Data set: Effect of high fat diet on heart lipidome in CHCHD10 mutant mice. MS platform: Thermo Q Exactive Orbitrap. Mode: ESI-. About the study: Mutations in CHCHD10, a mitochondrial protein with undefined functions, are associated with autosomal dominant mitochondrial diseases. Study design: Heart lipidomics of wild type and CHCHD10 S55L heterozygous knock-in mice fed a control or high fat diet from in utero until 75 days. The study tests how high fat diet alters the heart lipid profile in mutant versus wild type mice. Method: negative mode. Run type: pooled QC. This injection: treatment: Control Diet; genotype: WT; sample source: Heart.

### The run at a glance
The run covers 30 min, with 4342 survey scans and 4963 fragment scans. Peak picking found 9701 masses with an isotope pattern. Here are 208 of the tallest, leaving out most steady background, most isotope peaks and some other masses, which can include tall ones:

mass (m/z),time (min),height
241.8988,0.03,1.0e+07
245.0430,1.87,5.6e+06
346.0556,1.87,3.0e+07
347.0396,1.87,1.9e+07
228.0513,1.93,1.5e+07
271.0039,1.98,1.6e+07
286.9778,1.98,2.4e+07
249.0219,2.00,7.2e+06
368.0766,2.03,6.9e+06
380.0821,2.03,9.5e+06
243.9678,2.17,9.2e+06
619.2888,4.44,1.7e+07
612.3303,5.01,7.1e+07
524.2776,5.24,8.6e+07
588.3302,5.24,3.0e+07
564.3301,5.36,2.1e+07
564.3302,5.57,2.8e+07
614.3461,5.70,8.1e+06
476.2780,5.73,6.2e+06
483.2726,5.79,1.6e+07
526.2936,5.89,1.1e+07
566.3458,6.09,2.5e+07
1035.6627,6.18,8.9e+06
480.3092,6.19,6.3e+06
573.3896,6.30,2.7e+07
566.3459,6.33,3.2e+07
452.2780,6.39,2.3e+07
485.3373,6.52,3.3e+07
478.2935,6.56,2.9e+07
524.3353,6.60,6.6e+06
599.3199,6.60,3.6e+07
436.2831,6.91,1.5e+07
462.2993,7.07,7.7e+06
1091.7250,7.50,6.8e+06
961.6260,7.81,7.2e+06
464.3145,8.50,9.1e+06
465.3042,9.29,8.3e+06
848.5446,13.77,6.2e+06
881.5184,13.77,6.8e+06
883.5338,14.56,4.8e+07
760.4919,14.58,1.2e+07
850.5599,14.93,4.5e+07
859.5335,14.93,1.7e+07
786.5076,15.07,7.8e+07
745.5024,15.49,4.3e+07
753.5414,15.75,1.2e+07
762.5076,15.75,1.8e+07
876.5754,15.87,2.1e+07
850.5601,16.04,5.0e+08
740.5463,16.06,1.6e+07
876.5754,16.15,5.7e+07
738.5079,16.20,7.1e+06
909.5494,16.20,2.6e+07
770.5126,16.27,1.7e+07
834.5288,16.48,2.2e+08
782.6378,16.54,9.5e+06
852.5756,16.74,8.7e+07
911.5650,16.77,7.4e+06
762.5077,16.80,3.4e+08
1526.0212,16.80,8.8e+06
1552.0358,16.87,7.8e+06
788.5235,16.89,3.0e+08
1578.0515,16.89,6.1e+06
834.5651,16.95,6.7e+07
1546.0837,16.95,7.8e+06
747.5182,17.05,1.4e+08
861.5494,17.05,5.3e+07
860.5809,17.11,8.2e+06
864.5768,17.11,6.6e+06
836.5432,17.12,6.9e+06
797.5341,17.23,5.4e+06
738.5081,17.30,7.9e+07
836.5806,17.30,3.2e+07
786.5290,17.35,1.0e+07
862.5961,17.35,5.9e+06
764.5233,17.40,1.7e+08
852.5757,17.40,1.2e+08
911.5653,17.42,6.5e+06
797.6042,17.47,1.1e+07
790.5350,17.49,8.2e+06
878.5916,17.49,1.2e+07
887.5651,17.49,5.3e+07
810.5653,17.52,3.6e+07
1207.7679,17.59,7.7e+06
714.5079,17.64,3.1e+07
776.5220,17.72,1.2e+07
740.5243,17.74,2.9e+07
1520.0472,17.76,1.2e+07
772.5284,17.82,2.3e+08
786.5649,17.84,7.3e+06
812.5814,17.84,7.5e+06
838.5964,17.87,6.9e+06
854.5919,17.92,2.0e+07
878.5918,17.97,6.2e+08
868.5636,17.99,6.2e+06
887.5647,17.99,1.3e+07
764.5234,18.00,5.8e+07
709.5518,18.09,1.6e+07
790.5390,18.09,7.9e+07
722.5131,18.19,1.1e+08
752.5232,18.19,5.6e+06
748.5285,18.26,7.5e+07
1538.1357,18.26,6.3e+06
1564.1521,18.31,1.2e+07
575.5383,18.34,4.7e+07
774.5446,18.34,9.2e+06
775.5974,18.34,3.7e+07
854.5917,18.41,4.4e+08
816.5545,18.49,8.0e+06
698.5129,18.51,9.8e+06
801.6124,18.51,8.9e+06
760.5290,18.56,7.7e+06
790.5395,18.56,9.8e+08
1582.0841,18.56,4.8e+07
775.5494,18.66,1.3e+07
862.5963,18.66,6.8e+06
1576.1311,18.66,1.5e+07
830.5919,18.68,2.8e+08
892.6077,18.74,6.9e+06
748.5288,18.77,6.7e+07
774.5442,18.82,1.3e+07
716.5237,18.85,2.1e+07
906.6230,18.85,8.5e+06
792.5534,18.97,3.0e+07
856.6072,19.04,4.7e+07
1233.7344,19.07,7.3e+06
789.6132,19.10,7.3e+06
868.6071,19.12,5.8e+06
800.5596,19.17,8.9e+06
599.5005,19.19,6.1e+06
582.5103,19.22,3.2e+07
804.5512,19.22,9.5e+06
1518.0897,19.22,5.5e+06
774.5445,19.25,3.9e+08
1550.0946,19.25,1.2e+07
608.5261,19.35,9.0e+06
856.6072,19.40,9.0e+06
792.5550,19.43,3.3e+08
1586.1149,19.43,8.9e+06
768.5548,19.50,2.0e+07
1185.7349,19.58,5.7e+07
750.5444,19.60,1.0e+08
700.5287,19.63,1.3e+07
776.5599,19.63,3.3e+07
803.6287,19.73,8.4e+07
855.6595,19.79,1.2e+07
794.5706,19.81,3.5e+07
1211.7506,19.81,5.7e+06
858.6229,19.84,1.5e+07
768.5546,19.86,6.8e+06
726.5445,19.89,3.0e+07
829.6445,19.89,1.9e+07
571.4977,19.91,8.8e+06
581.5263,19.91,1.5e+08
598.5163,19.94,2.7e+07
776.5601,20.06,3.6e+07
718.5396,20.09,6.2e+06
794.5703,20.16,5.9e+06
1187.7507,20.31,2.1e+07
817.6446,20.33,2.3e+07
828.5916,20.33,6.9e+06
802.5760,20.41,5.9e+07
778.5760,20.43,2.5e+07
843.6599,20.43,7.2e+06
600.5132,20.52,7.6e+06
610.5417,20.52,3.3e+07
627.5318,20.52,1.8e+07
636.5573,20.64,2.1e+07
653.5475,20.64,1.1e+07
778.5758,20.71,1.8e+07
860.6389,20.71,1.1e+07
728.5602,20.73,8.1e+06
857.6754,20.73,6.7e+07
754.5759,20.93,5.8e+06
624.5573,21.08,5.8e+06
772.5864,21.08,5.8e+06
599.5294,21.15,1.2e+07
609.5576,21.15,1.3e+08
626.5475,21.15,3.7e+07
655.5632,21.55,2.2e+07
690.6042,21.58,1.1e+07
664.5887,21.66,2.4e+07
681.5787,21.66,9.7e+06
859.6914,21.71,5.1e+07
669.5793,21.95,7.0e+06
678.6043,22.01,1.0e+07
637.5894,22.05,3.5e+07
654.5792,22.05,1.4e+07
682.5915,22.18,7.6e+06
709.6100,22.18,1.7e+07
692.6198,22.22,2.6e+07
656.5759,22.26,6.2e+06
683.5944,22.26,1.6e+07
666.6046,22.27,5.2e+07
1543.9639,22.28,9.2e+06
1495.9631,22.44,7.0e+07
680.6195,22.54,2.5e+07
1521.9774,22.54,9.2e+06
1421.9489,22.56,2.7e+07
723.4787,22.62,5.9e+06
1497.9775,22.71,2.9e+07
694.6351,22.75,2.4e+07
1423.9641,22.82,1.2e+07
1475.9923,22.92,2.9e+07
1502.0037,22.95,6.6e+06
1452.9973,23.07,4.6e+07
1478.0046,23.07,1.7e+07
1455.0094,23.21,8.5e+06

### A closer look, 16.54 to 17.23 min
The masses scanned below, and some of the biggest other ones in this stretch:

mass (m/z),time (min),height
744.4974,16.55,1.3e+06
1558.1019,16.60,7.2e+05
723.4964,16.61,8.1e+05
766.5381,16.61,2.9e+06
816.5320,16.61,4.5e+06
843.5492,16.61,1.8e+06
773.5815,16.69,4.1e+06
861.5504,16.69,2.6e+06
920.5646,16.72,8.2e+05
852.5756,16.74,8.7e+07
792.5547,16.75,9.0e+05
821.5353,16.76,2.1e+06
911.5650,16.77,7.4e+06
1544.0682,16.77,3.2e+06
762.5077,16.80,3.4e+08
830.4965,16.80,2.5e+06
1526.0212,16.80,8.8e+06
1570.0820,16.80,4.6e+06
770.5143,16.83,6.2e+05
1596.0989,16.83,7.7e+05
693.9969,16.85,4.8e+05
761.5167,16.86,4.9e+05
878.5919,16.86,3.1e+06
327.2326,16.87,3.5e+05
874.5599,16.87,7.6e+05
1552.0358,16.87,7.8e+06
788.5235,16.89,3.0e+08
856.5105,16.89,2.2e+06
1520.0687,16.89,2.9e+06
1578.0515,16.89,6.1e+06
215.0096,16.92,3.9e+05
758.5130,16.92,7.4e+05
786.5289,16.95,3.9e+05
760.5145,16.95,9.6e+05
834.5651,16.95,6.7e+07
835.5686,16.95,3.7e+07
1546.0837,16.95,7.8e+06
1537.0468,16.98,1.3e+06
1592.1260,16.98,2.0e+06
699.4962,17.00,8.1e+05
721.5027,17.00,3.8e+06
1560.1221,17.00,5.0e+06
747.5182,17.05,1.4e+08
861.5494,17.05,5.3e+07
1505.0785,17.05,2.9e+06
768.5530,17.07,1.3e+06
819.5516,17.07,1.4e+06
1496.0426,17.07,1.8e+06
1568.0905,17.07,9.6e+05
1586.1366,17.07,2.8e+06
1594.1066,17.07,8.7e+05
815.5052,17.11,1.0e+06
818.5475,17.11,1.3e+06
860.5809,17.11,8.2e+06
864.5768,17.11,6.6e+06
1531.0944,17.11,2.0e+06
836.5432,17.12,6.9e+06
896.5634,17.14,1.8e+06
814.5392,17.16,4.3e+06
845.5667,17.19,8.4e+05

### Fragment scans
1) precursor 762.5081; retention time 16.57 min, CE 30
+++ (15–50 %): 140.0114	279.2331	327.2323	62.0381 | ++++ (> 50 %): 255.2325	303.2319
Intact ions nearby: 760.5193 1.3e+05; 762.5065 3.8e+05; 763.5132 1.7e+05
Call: [M-H]- of PE 38:6, C43H74NO8P (rule-based lipid annotation). Only the total of carbons and double bonds is known.
Peak formulas, by exact mass:
327.2323 C22H31O2-
279.2331 C18H31O2-
255.2325 C16H31O2-
140.0114 C2H7NO4P-

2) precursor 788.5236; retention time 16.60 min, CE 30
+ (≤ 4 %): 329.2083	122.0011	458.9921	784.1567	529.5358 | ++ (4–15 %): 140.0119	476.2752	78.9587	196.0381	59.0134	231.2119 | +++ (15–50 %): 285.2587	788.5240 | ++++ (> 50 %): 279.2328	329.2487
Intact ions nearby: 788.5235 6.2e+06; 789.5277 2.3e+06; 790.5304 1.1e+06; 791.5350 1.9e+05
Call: The fragments point to phosphatidylethanolamine: PE 18:2_22:5, C45H76NO8P, [M-H]-.
Peak formulas, by exact mass:
788.5240 precursor
329.2487 C22H33O2-
285.2587 C21H33-
279.2328 C18H31O2-
231.2119 C17H27-
196.0381 C5H11NO5P-
140.0119 C2H7NO4P-
78.9587 O3P-
59.0134 C2H3O2-

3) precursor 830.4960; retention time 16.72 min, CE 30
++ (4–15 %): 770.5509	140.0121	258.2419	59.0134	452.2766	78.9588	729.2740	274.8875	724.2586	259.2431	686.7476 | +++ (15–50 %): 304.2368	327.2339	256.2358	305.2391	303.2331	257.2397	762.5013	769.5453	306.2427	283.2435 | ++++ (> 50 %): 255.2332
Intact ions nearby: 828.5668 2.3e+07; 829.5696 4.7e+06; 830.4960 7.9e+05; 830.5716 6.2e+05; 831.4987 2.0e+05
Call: Comes out with scan 1, and together they fit one molecule, C43H74NO8P, as [M-H]- there and [M-H+HCOONa]- here. The ion is then C44H74NNaO10P-.

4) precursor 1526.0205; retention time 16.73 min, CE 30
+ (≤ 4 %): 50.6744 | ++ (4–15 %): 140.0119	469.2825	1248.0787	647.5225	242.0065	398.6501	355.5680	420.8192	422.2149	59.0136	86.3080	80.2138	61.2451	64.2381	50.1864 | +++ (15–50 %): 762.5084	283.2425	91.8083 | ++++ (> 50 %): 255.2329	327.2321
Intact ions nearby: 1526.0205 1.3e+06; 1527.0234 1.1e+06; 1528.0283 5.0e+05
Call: Appears at about the same time as scan 1, and the two masses fit one molecule, C43H74NO8P, as [M-H]- there and [2M-H]- here. That would make the ion C86H147N2O16P2-.
Peak formulas, by exact mass:
469.2825 C24H42N2O5P-
422.2149 C15H37NO10P-
327.2321 C22H31O2-
283.2425 C21H31-
255.2329 C16H31O2-
242.0065 C5H9NO8P-
140.0119 C2H7NO4P-
59.0136 C2H3O2-

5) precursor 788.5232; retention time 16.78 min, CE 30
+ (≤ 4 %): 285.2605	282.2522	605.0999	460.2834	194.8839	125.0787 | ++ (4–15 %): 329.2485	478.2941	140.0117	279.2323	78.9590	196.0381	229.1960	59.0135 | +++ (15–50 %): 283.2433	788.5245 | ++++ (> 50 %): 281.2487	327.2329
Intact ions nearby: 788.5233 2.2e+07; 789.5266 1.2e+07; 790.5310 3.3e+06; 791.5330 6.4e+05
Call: Lipid: PE 18:1_22:6 (C45H76NO8P, [M-H]-). Chain lengths come from the fragments; sn-positions and double-bond positions are open.
Peak formulas, by exact mass:
788.5245 precursor
478.2941 C23H45NO7P-
329.2485 C22H33O2-
327.2329 C22H31O2-
283.2433 C21H31-
281.2487 C18H33O2-
279.2323 C18H31O2-
229.1960 C17H25-
196.0381 C5H11NO5P-
140.0117 C2H7NO4P-
78.9590 O3P-
59.0135 C2H3O2-

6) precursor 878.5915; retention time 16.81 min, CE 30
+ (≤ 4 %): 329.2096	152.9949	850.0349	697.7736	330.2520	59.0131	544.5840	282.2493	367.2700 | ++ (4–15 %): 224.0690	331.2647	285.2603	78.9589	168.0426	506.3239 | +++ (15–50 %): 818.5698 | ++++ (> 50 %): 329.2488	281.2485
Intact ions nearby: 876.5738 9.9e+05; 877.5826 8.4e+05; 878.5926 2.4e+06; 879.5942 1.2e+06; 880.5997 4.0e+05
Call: Level 3: PC 18:1_22:5 | C48H84NO8P | [M+HCOO]-.
Peak formulas, by exact mass:
818.5698 C47H81NO8P-
506.3239 C25H49NO7P-
331.2647 C22H35O2-
329.2488 C22H33O2-
281.2485 C18H33O2-
224.0690 C7H15NO5P-
168.0426 C4H11NO4P-
78.9589 O3P-

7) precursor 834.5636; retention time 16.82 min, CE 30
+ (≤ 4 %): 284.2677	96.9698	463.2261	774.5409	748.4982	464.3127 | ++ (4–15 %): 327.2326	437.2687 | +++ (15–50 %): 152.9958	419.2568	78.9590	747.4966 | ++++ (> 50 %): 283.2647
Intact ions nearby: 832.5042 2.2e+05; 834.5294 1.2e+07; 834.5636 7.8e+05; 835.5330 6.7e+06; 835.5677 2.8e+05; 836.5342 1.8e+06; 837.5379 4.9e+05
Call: Likely formula C47H82NO9P ([M-H]-, ion C47H81NO9P-). (p = 0.95). Likely class: Glycerophospholipids.
Peak formulas, by exact mass:
747.4966 C43H72O8P-
437.2687 C28H37O4-
419.2568 C21H40O6P-
327.2326 C22H31O2-
283.2647 C18H35O2-
152.9958 C3H6O5P-
78.9590 O3P-
Candidates for C47H82NO9P [M-H]-, with the chance of each:
0.48 CCCCCC=CCC=CCC=CCC=CCC=CCCC(=O)OC(COC(=O)CCCCCCCCCCCCCCCCC)COP(=O)(O)OCC(N)C(C)=O
0.52 none of these

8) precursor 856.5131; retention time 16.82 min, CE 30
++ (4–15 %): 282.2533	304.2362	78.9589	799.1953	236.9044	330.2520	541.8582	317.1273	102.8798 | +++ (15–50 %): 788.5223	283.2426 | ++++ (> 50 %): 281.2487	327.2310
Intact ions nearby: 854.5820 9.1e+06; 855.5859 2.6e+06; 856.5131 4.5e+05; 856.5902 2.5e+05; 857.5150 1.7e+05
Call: This mass peaks at the same time as that of scan 2, and the two masses fit one molecule, C45H76NO8P, as [M-H]- there and [M-H+HCOONa]- here. Probably PE 40:7, C45H76NO8P, as [M-H+HCOONa]-. This ion alone may not settle the call. (p = 0.86).
Peak formulas, by exact mass:
283.2426 C21H31-
281.2487 C18H33O2-
78.9589 O3P-

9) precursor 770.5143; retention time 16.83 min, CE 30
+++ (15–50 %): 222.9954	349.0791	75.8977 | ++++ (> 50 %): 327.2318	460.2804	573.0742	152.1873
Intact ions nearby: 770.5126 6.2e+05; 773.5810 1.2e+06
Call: Best ion formula, uncertain: C45H73NO7P-. A better scan would help confirm this.

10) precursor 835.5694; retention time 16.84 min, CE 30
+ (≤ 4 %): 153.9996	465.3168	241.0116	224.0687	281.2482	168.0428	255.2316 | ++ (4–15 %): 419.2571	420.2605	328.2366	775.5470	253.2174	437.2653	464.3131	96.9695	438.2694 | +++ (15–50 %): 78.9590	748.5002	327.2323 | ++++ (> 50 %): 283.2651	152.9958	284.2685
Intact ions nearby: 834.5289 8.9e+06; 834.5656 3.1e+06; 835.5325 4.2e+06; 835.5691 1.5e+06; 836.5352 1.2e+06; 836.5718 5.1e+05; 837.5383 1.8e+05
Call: Ion formula C47H81NO9P-; adduct and structure open. (p = 0.93) Likely class: Glycerophospholipids. The selected precursor is its M+1 isotope peak. The spectrum may be mixed.

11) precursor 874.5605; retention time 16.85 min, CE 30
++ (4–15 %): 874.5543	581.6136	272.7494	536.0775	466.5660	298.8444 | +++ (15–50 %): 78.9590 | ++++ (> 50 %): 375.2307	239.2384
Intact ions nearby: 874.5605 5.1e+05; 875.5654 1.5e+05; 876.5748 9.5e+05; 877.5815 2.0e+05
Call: Best ion formula, uncertain: C47H82NNaO10P-. This ion alone may not settle the call. (p = 0.72).
Peak formulas, by exact mass:
874.5543 precursor
239.2384 C16H31O-
78.9590 O3P-

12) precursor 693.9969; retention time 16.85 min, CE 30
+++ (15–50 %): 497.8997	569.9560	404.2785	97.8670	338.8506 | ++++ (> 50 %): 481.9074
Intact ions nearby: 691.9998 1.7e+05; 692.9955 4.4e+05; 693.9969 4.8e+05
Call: Likely inorganic or metal-containing ion. (p = 0.65)

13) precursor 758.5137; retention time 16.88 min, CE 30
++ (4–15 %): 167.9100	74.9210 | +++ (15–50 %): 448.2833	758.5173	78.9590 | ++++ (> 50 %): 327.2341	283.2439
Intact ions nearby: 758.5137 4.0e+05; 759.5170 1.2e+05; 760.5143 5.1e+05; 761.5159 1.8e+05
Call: Best ion formula, uncertain: C44H73NO7P-.
Peak formulas, by exact mass:
758.5173 precursor
448.2833 C22H43NO6P-
283.2439 C21H31-
78.9590 O3P-

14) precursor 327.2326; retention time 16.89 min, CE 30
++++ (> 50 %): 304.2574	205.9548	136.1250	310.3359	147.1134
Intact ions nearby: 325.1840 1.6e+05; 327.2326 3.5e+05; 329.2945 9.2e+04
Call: Best ion formula, uncertain: C22H31O2-. Possibly formed in the source. Much of the strong signal is not assigned to this ion.

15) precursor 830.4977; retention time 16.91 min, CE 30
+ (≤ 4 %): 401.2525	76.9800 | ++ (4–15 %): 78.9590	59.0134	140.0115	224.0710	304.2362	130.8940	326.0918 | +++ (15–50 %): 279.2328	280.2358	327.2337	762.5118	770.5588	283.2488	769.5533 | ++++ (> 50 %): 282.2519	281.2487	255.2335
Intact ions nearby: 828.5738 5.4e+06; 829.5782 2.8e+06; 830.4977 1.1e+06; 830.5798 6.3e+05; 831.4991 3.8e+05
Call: This mass peaks at the same time as that of scan 1, and together they fit one molecule, C43H74NO8P, as [M-H]- there and [M-H+HCOONa]- here. The ion is then C44H74NNaO10P-.

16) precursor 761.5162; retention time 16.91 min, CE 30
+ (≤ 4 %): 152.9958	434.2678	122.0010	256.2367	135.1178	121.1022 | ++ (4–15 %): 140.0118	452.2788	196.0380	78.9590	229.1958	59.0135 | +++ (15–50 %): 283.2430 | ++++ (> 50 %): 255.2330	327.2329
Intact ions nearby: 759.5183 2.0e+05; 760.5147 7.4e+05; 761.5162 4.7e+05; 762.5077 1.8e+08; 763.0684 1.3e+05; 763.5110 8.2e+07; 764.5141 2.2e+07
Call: [M-H]- of PS 34:1, C40H76NO10P. The selected precursor is its M+1 isotope peak. (p = 0.93)

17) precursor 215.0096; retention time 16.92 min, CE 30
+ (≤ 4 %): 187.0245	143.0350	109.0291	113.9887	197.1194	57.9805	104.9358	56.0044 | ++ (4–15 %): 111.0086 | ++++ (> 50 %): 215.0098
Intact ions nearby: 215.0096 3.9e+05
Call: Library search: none. Formula: undetermined.

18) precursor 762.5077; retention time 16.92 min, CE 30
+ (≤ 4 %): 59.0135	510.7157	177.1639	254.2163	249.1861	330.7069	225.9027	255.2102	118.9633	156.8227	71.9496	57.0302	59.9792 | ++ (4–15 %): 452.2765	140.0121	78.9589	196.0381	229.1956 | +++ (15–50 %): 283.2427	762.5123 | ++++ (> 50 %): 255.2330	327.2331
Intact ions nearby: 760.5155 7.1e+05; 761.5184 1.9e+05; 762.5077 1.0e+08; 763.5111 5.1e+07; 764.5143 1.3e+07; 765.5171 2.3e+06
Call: [M-H]- of PE 16:0_22:6, C43H74NO8P (rule-based lipid annotation). Double-bond positions are not determined.
Peak formulas, by exact mass:
762.5123 precursor
327.2331 C22H31O2-
283.2427 C21H31-
255.2330 C16H31O2-
229.1956 C17H25-
196.0381 C5H11NO5P-
140.0121 C2H7NO4P-
78.9589 O3P-

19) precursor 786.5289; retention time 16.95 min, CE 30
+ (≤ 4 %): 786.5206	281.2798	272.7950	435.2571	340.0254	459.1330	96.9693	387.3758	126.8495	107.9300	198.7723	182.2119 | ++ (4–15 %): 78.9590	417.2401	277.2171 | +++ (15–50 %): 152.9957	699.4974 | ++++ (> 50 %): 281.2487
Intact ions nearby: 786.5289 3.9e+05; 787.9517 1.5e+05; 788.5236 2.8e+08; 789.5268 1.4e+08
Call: phosphatidylserine; PS 18:1_18:1; C42H78NO10P; [M-H]-.
Peak formulas, by exact mass:
786.5206 precursor
699.4974 C39H72O8P-
417.2401 C21H38O6P-
281.2487 C18H33O2-
277.2171 C18H29O2-
152.9957 C3H6O5P-
78.9590 O3P-

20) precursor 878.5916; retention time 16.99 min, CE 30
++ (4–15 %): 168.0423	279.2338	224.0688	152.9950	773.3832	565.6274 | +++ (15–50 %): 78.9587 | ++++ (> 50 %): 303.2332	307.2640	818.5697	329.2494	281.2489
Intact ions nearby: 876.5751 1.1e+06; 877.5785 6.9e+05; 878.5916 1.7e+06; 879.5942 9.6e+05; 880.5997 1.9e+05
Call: Fragments are those of a phosphatidylcholine. Mass fits PC 40:6, C48H84NO8P, as [M+HCOO]-.
Peak formulas, by exact mass:
818.5697 C47H81NO8P-
329.2494 C22H33O2-
307.2640 C20H35O2-
303.2332 C20H31O2-
281.2489 C18H33O2-
279.2338 C18H31O2-
224.0688 C7H15NO5P-
168.0423 C4H11NO4P-
152.9950 C3H6O5P-
78.9587 O3P-

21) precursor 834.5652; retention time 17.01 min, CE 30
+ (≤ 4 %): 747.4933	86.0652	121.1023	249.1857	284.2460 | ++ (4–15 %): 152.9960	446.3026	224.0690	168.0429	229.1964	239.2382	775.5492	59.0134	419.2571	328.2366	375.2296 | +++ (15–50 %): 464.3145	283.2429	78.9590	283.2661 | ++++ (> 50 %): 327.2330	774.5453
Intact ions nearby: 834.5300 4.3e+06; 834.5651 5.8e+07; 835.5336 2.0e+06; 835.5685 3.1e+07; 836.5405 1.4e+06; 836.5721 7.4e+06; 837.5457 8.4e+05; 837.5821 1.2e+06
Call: Probably PC O-38:7, C46H80NO7P, as [M+HCOO]-. (p = 0.76).
Peak formulas, by exact mass:
774.5453 C45H77NO7P-
464.3145 C23H47NO6P-
446.3026 C27H42O5-•
419.2571 C21H40O6P-
375.2296 C19H36O5P-
327.2330 C22H31O2-
283.2429 C21H31-
239.2382 C16H31O-
229.1964 C17H25-
224.0690 C7H15NO5P-
168.0429 C4H11NO4P-
152.9960 C3H6O5P-
78.9590 O3P-
59.0134 C2H3O2-

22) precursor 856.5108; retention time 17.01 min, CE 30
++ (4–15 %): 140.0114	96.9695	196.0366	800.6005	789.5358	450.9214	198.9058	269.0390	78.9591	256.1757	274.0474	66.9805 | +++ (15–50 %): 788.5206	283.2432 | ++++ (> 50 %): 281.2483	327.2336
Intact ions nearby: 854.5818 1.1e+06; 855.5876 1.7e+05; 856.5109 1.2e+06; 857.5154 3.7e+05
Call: This mass peaks at the same time as that of scan 2, and together they fit one molecule, C45H76NO8P, as [M-H]- there and [M-H+HCOONa]- here. [M-H+HCOONa]- of PE 40:7, C45H76NO8P. This ion alone may not settle the call. (p = 0.92).
Peak formulas, by exact mass:
327.2336 C22H31O2-
283.2432 C21H31-
281.2483 C18H33O2-
96.9695 H2O4P-
78.9591 O3P-
66.9805 CNaO2-

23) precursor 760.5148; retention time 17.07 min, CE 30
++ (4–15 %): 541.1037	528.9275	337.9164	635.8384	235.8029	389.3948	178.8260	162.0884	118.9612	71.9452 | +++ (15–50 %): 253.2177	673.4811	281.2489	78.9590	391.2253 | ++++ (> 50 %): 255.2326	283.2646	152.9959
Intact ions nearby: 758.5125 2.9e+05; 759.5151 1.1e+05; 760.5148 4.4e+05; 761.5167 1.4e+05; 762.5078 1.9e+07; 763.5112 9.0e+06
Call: Lipid: PS 34:1 (C40H76NO10P, [M-H]-). Only the total of carbons and double bonds is known.
Peak formulas, by exact mass:
673.4811 C37H70O8P-
391.2253 C19H36O6P-
283.2646 C18H35O2-
281.2489 C18H33O2-
255.2326 C16H31O2-
253.2177 C16H29O2-
152.9959 C3H6O5P-
78.9590 O3P-

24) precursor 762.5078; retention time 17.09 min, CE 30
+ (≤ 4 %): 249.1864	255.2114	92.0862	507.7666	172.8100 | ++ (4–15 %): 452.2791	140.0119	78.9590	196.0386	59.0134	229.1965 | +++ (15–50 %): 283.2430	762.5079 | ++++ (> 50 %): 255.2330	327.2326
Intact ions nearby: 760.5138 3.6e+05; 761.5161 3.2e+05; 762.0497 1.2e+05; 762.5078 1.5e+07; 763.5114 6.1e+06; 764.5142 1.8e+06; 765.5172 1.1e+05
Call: Level 3: PE 16:0_22:6 | C43H74NO8P | [M-H]-.
Peak formulas, by exact mass:
762.5079 precursor
327.2326 C22H31O2-
283.2430 C21H31-
255.2330 C16H31O2-
229.1965 C17H25-
196.0386 C5H11NO5P-
140.0119 C2H7NO4P-
78.9590 O3P-
59.0134 C2H3O2-

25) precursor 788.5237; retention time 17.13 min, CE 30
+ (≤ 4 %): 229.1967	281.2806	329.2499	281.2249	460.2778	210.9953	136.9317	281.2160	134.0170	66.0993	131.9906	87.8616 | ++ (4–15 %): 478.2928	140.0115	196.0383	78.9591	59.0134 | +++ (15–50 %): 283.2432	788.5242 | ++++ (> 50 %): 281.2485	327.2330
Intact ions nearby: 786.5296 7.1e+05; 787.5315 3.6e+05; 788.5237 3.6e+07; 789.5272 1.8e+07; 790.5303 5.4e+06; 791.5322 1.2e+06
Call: PE 18:1_22:6, C45H76NO8P, [M-H]-; phosphatidylethanolamine by its class-specific fragments.
Peak formulas, by exact mass:
788.5242 precursor
478.2928 C23H45NO7P-
327.2330 C22H31O2-
283.2432 C21H31-
281.2485 C18H33O2-
196.0383 C5H11NO5P-
140.0115 C2H7NO4P-
78.9591 O3P-
59.0134 C2H3O2-

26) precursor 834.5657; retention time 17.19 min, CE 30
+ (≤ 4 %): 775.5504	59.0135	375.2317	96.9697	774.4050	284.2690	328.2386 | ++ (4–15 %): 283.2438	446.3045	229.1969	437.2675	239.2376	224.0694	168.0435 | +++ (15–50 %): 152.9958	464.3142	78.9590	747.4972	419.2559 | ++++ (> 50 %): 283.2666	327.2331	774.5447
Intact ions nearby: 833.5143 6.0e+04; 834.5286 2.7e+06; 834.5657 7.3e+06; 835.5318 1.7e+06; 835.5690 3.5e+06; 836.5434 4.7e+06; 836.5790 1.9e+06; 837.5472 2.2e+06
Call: Ion formula C47H81NO9P-; adduct and structure open. (p = 1.00). Likely class: Glycerophospholipids.
Peak formulas, by exact mass:
774.5447 C45H77NO7P-
747.4972 C43H72O8P-
464.3142 C23H47NO6P-
446.3045 C23H45NO5P-
437.2675 C21H42O7P-
419.2559 C21H40O6P-
327.2331 C22H31O2-
283.2438 C21H31-
239.2376 C16H31O-
229.1969 C17H25-
224.0694 C7H15NO5P-
168.0435 C4H11NO4P-
152.9958 C3H6O5P-
78.9590 O3P-

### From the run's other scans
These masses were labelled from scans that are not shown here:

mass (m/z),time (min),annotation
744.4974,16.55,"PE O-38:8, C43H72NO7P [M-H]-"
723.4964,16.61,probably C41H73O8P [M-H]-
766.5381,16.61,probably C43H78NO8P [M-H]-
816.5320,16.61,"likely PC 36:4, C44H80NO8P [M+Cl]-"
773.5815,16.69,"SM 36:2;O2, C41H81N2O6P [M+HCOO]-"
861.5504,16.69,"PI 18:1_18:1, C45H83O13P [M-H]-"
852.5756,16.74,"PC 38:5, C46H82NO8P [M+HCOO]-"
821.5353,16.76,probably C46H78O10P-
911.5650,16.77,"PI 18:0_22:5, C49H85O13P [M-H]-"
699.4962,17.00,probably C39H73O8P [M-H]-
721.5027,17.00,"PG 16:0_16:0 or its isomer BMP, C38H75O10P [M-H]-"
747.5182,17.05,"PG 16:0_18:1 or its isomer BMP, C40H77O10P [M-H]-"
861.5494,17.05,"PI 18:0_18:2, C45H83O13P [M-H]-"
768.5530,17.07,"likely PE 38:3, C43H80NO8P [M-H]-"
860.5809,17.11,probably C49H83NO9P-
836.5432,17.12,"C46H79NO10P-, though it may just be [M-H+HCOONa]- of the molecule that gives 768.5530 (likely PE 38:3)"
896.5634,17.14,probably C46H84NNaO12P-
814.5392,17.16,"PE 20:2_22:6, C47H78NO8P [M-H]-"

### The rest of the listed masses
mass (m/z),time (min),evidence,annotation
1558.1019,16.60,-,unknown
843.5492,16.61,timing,probably [M+NO3]- of the molecule that gives 816.5320 (likely PC 36:4)
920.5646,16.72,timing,probably [M+HCOO+HCOONa]- of the molecule that gives 852.5756 (PC 38:5)
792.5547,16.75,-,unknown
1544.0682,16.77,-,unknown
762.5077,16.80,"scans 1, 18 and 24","PE 38:6, C43H74NO8P [M-H]-"
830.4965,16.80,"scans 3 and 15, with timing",probably [M-H+HCOONa]- of the molecule that gives 762.5077 (PE 38:6)
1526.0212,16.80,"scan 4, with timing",probably [2M-H]- of the molecule that gives 762.5077 (PE 38:6)
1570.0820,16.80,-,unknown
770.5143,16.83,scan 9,tentatively C45H73NO7P-
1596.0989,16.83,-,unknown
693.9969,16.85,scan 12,probably an inorganic or metal-containing ion
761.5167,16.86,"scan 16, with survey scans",probably an isotope peak of 760.5145
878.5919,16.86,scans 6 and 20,"PC 18:1_22:5, C48H84NO8P [M+HCOO]-"
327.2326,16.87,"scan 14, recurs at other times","tentatively C22H31O2- (the spectrum may be mixed) (perhaps background, or a peak's tail)"
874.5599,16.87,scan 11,tentatively C47H82NNaO10P-
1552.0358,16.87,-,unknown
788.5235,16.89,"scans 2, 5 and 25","PE 18:2_22:5, C45H76NO8P [M-H]-"
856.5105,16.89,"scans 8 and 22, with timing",probably [M-H+HCOONa]- of the molecule that gives 788.5235 (PE 18:2_22:5)
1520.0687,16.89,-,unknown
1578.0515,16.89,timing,probably [2M-H]- of the molecule that gives 788.5235 (PE 18:2_22:5)
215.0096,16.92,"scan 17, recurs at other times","unknown (perhaps background, or a peak's tail)"
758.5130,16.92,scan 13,tentatively C44H73NO7P-
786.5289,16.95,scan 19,"PS 18:1_18:1, C42H78NO10P [M-H]-"
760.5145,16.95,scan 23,"PS 34:1, C40H76NO10P [M-H]-"
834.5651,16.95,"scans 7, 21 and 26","likely PC O-38:7, C46H80NO7P [M+HCOO]-"
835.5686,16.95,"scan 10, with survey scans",probably an isotope peak of 834.5651
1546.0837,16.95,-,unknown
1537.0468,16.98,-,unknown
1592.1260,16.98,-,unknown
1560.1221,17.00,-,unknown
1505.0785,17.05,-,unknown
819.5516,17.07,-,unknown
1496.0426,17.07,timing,probably [2M-H]- of the molecule that gives 747.5182 (PG 16:0_18:1 or its isomer BMP)
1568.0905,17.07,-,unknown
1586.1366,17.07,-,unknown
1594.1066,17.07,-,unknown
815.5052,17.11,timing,probably [M-H+HCOONa]- of the molecule that gives 747.5182 (PG 16:0_18:1 or its isomer BMP)
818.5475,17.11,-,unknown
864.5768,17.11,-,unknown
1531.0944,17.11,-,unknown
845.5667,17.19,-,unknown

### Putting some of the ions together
- At 16.61 min, 2 masses probably come from one molecule, likely PC 36:4 (C44H80NO8P): 816.5320 [M+Cl]- and 843.5492 [M+NO3]-.
- At 16.74 min, 2 masses probably come from one molecule, PC 38:5 (C46H82NO8P): 852.5756 [M+HCOO]- and 920.5646 [M+HCOO+HCOONa]-.
- At 16.80 min, 3 masses probably come from one molecule, PE 38:6 (C43H74NO8P): 762.5077 [M-H]-, 830.4965 [M-H+HCOONa]- and 1526.0212 [2M-H]-.
- At 16.89 min, 3 masses probably come from one molecule, PE 18:2_22:5 (C45H76NO8P): 788.5235 [M-H]-, 856.5105 [M-H+HCOONa]- and 1578.0515 [2M-H]-.
- At 17.05 min, 3 masses probably come from one molecule, PG 16:0_18:1 or its isomer BMP (C40H77O10P): 747.5182 [M-H]-, 815.5052 [M-H+HCOONa]- and 1496.0426 [2M-H]-.